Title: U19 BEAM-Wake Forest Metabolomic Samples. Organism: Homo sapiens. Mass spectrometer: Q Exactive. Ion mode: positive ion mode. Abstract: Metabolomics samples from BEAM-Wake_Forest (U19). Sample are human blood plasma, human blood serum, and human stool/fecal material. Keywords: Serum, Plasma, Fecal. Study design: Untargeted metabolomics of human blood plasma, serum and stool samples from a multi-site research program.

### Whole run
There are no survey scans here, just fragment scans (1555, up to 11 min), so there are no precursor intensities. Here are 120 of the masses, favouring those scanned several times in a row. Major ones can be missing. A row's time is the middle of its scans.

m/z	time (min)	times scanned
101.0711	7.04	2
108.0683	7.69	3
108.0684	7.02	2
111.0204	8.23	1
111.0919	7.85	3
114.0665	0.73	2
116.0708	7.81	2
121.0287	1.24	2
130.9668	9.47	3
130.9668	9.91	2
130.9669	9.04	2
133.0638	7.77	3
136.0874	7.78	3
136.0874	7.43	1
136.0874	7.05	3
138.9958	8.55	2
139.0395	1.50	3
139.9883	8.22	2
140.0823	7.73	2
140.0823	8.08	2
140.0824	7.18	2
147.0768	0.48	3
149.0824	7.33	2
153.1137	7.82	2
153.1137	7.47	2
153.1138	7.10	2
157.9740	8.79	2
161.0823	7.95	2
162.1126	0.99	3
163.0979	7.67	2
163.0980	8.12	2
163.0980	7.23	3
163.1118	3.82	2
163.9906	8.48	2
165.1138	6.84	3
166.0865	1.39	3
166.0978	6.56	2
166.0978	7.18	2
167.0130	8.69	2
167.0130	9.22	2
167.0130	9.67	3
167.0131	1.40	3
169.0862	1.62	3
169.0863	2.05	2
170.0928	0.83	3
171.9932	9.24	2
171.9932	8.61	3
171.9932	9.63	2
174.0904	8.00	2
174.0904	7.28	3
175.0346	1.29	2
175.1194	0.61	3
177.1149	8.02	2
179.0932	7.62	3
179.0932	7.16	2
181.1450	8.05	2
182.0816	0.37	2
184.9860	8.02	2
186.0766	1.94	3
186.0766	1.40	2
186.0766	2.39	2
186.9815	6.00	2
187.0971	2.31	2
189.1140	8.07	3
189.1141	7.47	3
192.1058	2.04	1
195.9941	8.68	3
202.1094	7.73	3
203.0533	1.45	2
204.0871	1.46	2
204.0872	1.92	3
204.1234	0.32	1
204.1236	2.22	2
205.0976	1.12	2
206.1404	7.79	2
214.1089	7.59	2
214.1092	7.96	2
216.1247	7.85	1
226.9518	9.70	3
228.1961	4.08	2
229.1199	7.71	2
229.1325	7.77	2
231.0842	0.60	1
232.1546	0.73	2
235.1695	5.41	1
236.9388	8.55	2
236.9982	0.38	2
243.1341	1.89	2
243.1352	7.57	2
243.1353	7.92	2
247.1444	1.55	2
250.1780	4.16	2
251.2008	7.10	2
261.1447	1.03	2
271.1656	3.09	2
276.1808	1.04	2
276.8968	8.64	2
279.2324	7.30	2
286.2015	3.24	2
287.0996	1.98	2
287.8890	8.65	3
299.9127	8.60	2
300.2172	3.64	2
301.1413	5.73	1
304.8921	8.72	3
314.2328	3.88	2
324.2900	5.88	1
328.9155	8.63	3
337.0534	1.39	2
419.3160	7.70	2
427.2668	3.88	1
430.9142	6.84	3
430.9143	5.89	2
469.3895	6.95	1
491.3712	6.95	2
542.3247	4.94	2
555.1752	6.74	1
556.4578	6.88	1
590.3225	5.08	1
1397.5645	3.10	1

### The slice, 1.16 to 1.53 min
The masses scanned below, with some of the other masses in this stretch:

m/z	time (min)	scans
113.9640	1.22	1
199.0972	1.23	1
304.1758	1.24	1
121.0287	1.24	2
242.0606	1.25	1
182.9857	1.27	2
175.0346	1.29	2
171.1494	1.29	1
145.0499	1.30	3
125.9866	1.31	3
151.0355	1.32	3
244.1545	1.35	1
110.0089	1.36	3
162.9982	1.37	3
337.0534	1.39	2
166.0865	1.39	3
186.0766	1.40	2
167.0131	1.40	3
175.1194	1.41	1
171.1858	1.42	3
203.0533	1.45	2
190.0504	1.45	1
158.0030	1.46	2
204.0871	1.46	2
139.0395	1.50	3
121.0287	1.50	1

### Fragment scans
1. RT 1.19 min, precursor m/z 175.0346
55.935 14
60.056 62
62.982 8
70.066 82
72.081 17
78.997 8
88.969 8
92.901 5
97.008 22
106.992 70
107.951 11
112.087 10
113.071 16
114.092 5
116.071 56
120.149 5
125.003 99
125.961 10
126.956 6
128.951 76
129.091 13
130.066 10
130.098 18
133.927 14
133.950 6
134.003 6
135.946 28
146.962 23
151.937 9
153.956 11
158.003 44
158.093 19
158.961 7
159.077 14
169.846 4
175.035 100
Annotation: No annotation.

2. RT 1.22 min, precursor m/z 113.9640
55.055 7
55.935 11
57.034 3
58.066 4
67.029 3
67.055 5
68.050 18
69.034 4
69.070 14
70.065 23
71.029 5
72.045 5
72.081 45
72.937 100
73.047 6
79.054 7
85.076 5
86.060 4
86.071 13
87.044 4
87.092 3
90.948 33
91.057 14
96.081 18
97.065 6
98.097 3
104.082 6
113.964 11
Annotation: Likely iron adduct ion: FeC2H4NO+. This scan alone may not settle the call. Confidence 0.95.

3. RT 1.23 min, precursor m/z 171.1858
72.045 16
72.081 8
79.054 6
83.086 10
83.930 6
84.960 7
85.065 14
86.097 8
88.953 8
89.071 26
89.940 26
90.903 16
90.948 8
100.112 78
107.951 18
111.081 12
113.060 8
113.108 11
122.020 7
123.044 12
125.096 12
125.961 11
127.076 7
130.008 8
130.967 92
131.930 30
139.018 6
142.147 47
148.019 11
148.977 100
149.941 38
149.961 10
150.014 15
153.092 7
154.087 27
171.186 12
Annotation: Tentative composition C10H23N2+. This scan alone may not settle the call. Much of the strong signal is not assigned to this ion.

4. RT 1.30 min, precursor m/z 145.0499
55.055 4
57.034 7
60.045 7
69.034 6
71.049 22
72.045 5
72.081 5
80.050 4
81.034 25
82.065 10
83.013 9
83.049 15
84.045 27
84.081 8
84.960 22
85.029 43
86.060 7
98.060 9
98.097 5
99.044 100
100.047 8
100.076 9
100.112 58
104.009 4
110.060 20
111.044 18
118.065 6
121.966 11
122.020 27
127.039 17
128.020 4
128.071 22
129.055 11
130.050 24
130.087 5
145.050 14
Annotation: Composition C6H9O4+; not identified further.

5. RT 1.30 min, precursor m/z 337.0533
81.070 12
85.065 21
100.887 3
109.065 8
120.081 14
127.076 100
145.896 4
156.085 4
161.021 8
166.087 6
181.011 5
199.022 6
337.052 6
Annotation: Low-mass fragments fit 127.076 C7H11O2+, 120.081 C8H10N+, 109.065 C7H9O+, 85.065 C5H9O+, 81.070 C6H9+.

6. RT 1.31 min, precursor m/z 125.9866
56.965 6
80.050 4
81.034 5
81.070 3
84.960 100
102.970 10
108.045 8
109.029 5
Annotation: Likely calcium adduct ion: CaC3H4NO2+. Confidence 0.65.

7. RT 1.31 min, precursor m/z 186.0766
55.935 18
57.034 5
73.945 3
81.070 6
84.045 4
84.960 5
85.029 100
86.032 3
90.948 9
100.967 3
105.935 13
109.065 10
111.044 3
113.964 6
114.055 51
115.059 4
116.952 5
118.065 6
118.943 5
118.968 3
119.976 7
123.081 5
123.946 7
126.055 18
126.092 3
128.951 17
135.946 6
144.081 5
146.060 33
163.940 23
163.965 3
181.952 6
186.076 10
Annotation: Tentative composition C8H12NO4+. This scan alone may not settle the call. Confidence 0.66.
Peak formulas, by exact mass: m/z 186.076 C8H12NO4+ (precursor) | m/z 126.055 C6H8NO2+ (loss of C2H4O2) | m/z 114.055 C5H8NO2+ (loss of C3H4O2) | m/z 109.065 C7H9O+ (loss of CH3NO3) | m/z 85.029 C4H5O2+ (loss of C4H7NO2) | m/z 84.045 C4H6NO+ (loss of C4H6O3) | m/z 81.070 C6H9+ (loss of C2H3NO4) | m/z 57.034 C3H5O+ (loss of C5H7NO3)

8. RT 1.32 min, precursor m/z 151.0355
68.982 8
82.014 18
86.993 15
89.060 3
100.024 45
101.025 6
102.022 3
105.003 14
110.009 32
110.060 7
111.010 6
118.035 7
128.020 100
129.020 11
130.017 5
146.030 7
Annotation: Likely magnesium adduct ion: MgC5H7N2O2+. Confidence 0.79.

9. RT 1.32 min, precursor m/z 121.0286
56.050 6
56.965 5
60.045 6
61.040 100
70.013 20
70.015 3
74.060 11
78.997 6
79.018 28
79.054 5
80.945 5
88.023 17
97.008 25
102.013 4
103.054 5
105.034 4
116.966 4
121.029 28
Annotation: Composition C7H5O2+; not identified further. This ion alone may not settle the call. Much of the strong signal is not assigned to this ion.

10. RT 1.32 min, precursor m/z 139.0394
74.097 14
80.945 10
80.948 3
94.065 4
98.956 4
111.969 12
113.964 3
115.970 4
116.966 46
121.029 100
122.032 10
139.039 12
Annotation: Tentatively Salicylic acid, O=C(O)c1ccccc1O (C7H6O3, [M+H]+). Confidence 0.53.
Peak formulas, by exact mass: m/z 139.039 C7H7O3+ (precursor) | m/z 121.029 C7H5O2+ (loss of H2O)
Possible structures for C7H6O3 [M+H]+ (probability): Salicylic acid, O=C(O)c1ccccc1O, p=0.53 | O=C(O)C1=CC(=CO)C=C1, p=0.09 | 2-cyclopenta-2,4-dien-1-ylidene-2-hydroxyacetic acid, O=C(O)C(O)=C1C=CC=C1, p=0.05 | none of these, p=0.33

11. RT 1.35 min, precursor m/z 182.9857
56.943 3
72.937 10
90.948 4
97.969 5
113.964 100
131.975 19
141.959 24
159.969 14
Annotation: Reads as inorganic or metal-containing ion. Confidence 0.80.

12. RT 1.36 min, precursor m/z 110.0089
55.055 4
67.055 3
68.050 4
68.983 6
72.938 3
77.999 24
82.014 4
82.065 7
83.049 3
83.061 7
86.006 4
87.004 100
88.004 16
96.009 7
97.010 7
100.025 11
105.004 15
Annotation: Likely magnesium adduct ion: MgC3H4NO2+. Confidence 0.94.

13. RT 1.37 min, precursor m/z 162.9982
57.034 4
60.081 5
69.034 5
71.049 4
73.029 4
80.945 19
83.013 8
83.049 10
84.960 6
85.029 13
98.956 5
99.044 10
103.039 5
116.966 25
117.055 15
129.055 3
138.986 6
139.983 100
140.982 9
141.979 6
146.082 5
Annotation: Reads as inorganic or metal-containing ion. This scan alone may not settle the call. Confidence 0.78.

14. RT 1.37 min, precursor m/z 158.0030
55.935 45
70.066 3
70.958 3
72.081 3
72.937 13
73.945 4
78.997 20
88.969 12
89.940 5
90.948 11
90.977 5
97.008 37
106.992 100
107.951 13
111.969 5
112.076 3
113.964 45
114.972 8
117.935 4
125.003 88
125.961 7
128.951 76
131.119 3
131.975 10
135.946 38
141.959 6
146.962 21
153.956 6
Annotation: Likely iron adduct ion: FeC5H10O2+. This scan alone may not settle the call. Confidence 0.95.

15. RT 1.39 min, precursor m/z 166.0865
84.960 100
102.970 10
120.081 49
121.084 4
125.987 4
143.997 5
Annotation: Composition C9H12NO2+; not identified further. This scan alone may not settle the call. Much of the strong signal is not assigned to this ion.

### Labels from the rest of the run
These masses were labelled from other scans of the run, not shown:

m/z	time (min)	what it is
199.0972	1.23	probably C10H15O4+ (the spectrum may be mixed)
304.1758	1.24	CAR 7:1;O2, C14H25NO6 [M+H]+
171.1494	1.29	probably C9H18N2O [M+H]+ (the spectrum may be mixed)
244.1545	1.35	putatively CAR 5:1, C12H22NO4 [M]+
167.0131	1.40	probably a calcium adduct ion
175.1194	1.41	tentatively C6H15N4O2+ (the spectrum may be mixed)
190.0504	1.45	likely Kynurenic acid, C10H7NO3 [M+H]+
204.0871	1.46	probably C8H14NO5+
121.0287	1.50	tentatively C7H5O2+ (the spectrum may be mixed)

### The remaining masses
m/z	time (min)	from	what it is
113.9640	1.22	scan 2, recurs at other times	probably an iron adduct ion (perhaps background, or a peak's tail)
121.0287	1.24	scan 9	probably C7H5O2+ (the spectrum may be mixed)
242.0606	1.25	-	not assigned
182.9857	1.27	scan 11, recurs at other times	probably an inorganic or metal-containing ion (perhaps background, or a peak's tail)
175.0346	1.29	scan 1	not assigned
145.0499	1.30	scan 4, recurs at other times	probably C6H9O4+ (perhaps background, or a peak's tail)
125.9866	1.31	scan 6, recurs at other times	probably a calcium adduct ion (perhaps background, or a peak's tail)
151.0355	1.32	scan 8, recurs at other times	probably a magnesium adduct ion (perhaps background, or a peak's tail)
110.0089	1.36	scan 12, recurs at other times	probably a magnesium adduct ion (perhaps background, or a peak's tail)
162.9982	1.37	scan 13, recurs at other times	probably an inorganic or metal-containing ion (perhaps background, or a peak's tail)
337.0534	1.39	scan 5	not assigned
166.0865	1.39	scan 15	probably C9H12NO2+ (the spectrum may be mixed)
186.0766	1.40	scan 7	tentatively C8H12NO4+
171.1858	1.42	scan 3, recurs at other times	tentatively C10H23N2+ (the spectrum may be mixed) (perhaps background, or a peak's tail)
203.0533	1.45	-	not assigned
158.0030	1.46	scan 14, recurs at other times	probably an iron adduct ion (perhaps background, or a peak's tail)
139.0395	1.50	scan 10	tentatively Salicylic acid, C7H6O3 [M+H]+